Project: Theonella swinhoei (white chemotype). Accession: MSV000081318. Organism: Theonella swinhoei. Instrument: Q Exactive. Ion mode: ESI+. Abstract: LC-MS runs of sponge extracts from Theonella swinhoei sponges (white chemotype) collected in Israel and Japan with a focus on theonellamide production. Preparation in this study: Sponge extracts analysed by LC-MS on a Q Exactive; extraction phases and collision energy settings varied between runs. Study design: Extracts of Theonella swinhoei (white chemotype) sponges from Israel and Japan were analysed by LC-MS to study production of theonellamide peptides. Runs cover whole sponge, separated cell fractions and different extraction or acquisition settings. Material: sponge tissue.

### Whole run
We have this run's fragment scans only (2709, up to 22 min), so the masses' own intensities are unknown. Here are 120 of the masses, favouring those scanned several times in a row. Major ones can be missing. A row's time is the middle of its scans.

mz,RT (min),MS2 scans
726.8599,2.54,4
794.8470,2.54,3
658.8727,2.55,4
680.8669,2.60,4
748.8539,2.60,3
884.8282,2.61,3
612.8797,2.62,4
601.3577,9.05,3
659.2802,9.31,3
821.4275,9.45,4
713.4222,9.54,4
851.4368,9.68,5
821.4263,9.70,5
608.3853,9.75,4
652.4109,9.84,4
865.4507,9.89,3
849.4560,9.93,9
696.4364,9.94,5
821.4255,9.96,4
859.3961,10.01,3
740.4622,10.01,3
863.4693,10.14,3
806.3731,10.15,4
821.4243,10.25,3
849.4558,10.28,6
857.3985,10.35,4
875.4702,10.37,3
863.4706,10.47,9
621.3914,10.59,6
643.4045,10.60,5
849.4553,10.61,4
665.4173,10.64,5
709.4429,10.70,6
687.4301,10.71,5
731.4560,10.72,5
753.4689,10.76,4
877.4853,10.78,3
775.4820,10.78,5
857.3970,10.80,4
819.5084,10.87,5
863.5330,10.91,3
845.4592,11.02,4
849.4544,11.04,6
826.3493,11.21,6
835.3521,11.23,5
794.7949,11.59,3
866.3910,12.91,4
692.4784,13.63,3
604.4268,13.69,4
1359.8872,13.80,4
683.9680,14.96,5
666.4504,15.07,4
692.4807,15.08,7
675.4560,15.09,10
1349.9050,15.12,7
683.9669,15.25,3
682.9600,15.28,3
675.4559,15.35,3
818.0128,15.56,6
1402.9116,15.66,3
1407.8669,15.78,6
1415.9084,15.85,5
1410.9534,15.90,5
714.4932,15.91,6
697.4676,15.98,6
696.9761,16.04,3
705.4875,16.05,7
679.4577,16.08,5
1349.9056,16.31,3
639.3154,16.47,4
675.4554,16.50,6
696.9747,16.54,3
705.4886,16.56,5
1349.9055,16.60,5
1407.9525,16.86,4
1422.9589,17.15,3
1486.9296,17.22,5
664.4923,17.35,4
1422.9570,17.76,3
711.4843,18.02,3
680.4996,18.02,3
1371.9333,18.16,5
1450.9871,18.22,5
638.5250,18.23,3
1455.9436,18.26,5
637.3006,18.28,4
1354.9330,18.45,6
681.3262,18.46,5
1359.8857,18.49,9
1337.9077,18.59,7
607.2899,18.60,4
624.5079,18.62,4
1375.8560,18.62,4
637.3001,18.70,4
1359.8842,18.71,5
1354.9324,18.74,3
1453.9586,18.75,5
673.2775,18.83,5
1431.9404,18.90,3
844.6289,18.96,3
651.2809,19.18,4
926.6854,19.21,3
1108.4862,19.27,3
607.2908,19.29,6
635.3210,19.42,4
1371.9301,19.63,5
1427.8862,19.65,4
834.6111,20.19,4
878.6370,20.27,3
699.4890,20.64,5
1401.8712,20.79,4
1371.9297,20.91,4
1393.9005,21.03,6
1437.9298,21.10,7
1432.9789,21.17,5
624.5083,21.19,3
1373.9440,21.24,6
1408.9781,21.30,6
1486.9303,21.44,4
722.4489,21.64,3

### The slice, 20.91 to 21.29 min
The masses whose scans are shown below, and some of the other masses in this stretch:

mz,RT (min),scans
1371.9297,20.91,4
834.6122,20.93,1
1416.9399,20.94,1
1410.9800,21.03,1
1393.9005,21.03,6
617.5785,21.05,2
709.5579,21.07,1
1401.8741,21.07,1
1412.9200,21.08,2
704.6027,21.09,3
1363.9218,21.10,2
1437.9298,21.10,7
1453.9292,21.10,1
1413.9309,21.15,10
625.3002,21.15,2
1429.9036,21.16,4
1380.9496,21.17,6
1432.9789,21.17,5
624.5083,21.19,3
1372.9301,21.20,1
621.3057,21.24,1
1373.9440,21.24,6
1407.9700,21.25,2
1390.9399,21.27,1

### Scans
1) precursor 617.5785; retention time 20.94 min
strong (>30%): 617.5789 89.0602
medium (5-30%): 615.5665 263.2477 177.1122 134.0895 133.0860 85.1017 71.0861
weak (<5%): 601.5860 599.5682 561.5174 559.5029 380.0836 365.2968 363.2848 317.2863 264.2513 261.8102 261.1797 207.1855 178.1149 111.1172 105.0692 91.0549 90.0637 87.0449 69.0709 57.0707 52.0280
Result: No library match. No formula scored well. By mass alone: 89.0602 C4H9O2+, 87.0449 C4H7O2+, 85.1017 C6H13+, 71.0861 C5H11+, 57.0707 C4H9+. Often a marker: 89.0602 (polyethylene glycol unit); isomers are possible.

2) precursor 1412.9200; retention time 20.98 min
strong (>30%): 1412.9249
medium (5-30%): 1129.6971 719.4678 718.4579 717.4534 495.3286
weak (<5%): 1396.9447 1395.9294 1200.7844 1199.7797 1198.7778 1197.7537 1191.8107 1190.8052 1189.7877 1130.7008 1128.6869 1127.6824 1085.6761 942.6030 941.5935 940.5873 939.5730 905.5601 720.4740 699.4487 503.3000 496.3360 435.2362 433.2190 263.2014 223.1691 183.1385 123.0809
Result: Ion formula probably C78H132NaO20+. What was isolated is the M+1 isotope of that ion.

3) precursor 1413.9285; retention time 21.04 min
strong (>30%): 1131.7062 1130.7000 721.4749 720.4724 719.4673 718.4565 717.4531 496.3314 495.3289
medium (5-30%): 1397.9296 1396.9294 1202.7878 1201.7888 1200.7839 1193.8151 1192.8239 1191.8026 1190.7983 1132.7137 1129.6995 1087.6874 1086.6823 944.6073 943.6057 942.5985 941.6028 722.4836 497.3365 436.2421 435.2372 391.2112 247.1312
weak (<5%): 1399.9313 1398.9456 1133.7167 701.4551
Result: Ion formula probably C78H134NaO20+.
Annotated peaks:
247.1312 C13H20NaO3+
391.2112 C20H32NaO6+
435.2372 C22H36NaO7+
495.3289 C35H43O2+
496.3314 C33H45NaO2+•
942.5985 C50H86O16+•
943.6057 C50H87O16+
1190.7983 C63H114O20+•
1200.7839 C64H112O20+•

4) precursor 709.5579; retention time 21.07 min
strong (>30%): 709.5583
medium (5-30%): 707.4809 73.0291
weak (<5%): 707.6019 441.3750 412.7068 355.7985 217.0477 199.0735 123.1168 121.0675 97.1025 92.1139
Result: Ion formula probably C40H78NaO8+. Another ion of the same compound would help confirm this.

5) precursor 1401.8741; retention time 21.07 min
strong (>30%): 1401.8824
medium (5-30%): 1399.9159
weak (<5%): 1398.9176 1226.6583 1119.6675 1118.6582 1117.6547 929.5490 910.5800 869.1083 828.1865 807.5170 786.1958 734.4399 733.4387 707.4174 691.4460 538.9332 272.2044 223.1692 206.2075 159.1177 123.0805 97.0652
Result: Ion formula probably C76H130KO20+. Another ion of the same compound would help confirm this.

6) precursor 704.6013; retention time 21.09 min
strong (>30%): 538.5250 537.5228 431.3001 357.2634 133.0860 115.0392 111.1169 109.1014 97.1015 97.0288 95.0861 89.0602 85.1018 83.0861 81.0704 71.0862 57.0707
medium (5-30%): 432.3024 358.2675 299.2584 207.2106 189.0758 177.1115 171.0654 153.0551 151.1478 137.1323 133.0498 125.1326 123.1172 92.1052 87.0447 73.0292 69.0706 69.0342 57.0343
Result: Likely formula C40H78O8 ([M+NH4]+, ion C40H82NO8+).
Annotated peaks:
57.0343 C3H5O+
57.0707 C4H9+
69.0342 C4H5O+
69.0706 C5H9+
71.0862 C5H11+
73.0292 C3H5O2+
81.0704 C6H9+
83.0861 C6H11+
85.1018 C6H13+
87.0447 C4H7O2+
95.0861 C7H11+
97.0288 C5H5O2+
97.1015 C7H13+
109.1014 C8H13+
111.1169 C8H15+
115.0392 C5H7O3+
123.1172 C9H15+
125.1326 C9H17+
133.0498 C5H9O4+
137.1323 C10H17+
151.1478 C11H19+
153.0551 C8H9O3+
171.0654 C8H11O4+
189.0758 C8H13O5+
207.2106 C15H27+
299.2584 C18H35O3+
357.2634 C20H37O5+

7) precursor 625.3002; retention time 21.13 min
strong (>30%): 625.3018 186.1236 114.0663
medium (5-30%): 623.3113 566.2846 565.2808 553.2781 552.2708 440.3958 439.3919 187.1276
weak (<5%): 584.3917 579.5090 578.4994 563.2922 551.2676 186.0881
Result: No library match. No formula scored well. Losses from the precursor: C2H4O2 to 565.2808. By mass alone: 114.0663 C4H8N3O+.

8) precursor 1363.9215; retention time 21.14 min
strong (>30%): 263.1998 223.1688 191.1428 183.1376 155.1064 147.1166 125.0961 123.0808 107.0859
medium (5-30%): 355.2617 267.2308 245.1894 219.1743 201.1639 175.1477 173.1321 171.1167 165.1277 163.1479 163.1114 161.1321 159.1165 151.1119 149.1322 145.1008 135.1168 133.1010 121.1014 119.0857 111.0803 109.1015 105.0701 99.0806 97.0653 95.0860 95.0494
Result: Ion formula probably C76H131O20+. Another ion of the same compound would help confirm this.
Annotated peaks:
95.0494 C6H7O+
95.0860 C7H11+
97.0653 C6H9O+
99.0806 C6H11O+
105.0701 C8H9+
107.0859 C8H11+
109.1015 C8H13+
111.0803 C7H11O+
119.0857 C9H11+
121.1014 C9H13+
123.0808 C8H11O+
125.0961 C8H13O+
133.1010 C10H13+
135.1168 C10H15+
145.1008 C11H13+
147.1166 C11H15+
149.1322 C11H17+
151.1119 C10H15O+
155.1064 C9H15O2+
159.1165 C12H15+
163.1479 C12H19+
165.1277 C11H17O+
171.1167 C13H15+
201.1639 C15H21+
219.1743 C15H23O+

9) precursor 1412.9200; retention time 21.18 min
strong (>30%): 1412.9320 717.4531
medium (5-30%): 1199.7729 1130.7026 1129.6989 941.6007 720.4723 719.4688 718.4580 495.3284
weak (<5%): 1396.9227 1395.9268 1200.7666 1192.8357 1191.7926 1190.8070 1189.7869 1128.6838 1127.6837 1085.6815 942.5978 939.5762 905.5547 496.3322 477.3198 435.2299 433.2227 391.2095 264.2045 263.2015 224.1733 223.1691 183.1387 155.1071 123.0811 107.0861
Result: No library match. No formula scored well. By mass alone: 155.1071 C9H15O2+, 123.0811 C8H11O+, 107.0861 C8H11+.

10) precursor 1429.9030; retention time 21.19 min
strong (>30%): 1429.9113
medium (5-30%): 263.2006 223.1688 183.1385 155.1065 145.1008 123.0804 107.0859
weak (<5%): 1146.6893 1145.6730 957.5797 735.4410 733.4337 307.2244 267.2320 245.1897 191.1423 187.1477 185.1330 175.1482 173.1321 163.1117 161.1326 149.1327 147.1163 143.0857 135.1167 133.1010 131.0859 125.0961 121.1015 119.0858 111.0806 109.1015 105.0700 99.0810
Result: Ion formula probably C78H134KO20+. Another ion of the same compound would help confirm this.
Annotated peaks:
99.0810 C6H11O+
105.0700 C8H9+
107.0859 C8H11+
109.1015 C8H13+
111.0806 C7H11O+
119.0858 C9H11+
121.1015 C9H13+
123.0804 C8H11O+
125.0961 C8H13O+
131.0859 C10H11+
133.1010 C10H13+
135.1167 C10H15+
143.0857 C11H11+
145.1008 C11H13+
149.1327 C11H17+
155.1065 C9H15O2+
161.1326 C12H17+
163.1117 C11H15O+
175.1482 C13H19+
183.1385 C11H19O2+
185.1330 C14H17+
263.2006 C17H27O2+
267.2320 C17H31O2+
1146.6893 C61H103KO17+•
1429.9113 C78H134KO20+ precursor

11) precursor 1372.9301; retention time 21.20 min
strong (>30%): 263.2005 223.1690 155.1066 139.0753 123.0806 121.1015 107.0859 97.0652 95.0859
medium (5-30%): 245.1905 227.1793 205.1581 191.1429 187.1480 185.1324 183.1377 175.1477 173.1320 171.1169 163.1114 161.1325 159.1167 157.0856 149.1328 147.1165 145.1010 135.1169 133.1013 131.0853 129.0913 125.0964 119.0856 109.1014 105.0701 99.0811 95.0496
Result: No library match. No formula scored well. By mass alone: 171.1169 C13H15+, 161.1325 C12H17+, 149.1328 C11H17+, 135.1169 C10H15+, 133.1013 C10H13+, 129.0913 C7H13O2+, 125.0964 C8H13O+, 121.1015 C9H13+, 119.0856 C9H11+, 109.1014 C8H13+, 107.0859 C8H11+, 105.0701 C8H9+, 99.0811 C6H11O+, 97.0652 C6H9O+, 95.0859 C7H11+, 95.0496 C6H7O+.

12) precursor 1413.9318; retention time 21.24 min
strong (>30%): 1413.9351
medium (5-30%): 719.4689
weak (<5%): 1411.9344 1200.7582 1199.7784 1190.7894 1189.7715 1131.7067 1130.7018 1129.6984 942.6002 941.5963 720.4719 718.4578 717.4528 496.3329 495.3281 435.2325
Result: Ion formula probably C78H134NaO20+.

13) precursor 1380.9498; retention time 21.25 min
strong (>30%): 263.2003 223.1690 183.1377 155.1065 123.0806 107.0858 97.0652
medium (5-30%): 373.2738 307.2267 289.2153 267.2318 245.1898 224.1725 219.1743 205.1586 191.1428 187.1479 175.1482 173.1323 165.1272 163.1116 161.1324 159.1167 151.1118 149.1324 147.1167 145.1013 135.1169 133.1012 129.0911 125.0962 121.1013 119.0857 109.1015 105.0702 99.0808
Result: Ion formula probably C76H134NO20+.
Annotated peaks:
97.0652 C6H9O+
99.0808 C6H11O+
105.0702 C8H9+
107.0858 C8H11+
109.1015 C8H13+
119.0857 C9H11+
121.1013 C9H13+
123.0806 C8H11O+
125.0962 C8H13O+
129.0911 C7H13O2+
133.1012 C10H13+
135.1169 C10H15+
145.1013 C11H13+
147.1167 C11H15+
149.1324 C11H17+
151.1118 C10H15O+
155.1065 C9H15O2+
159.1167 C12H15+
161.1324 C12H17+
163.1116 C11H15O+
165.1272 C11H17O+
173.1323 C13H17+
175.1482 C13H19+
183.1377 C11H19O2+
205.1586 C14H21O+
219.1743 C15H23O+
267.2318 C17H31O2+
307.2267 C19H31O3+
373.2738 C24H37O3+

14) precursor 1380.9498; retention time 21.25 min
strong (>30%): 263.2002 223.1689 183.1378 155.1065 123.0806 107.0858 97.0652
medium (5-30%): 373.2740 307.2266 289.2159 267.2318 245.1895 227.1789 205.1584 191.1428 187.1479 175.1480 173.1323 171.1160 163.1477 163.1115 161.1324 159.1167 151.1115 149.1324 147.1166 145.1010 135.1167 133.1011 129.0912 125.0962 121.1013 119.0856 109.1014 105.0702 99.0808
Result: Ion formula probably C76H134NO20+.
Annotated peaks:
97.0652 C6H9O+
99.0808 C6H11O+
105.0702 C8H9+
107.0858 C8H11+
109.1014 C8H13+
119.0856 C9H11+
121.1013 C9H13+
123.0806 C8H11O+
125.0962 C8H13O+
129.0912 C7H13O2+
133.1011 C10H13+
135.1167 C10H15+
145.1010 C11H13+
147.1166 C11H15+
149.1324 C11H17+
151.1115 C10H15O+
155.1065 C9H15O2+
159.1167 C12H15+
161.1324 C12H17+
163.1115 C11H15O+
173.1323 C13H17+
175.1480 C13H19+
183.1378 C11H19O2+
187.1479 C14H19+
267.2318 C17H31O2+
373.2740 C24H37O3+

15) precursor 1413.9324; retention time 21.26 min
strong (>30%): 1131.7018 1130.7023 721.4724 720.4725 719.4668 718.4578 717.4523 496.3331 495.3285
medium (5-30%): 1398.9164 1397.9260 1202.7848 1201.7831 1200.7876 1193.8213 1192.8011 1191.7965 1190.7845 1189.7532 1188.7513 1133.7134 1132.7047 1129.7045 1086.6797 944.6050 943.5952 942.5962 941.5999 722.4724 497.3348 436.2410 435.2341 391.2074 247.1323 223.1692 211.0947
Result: Ion formula probably C78H134NaO20+.

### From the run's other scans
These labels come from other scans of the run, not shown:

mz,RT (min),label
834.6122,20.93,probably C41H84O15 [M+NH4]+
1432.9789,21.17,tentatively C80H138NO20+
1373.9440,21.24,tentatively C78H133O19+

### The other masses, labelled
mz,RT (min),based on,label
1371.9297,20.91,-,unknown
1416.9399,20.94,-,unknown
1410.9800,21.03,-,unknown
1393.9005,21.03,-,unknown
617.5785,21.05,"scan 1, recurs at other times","unknown (perhaps background, or a peak's tail)"
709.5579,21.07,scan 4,tentatively C40H78NaO8+
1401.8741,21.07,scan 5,tentatively C76H130KO20+
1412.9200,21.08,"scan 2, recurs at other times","perhaps an isotope peak of C78H132NaO20+ (perhaps background, or a peak's tail)"
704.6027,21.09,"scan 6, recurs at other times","probably C40H78O8 [M+NH4]+ (perhaps background, or a peak's tail)"
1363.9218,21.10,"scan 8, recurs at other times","tentatively C76H131O20+ (perhaps background, or a peak's tail)"
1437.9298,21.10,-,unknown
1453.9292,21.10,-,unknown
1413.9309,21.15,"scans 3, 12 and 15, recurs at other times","tentatively C78H134NaO20+ (perhaps background, or a peak's tail)"
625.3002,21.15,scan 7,unknown
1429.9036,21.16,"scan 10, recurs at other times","tentatively C78H134KO20+ (perhaps background, or a peak's tail)"
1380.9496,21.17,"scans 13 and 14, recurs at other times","tentatively C76H134NO20+ (perhaps background, or a peak's tail)"
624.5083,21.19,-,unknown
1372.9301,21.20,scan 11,unknown
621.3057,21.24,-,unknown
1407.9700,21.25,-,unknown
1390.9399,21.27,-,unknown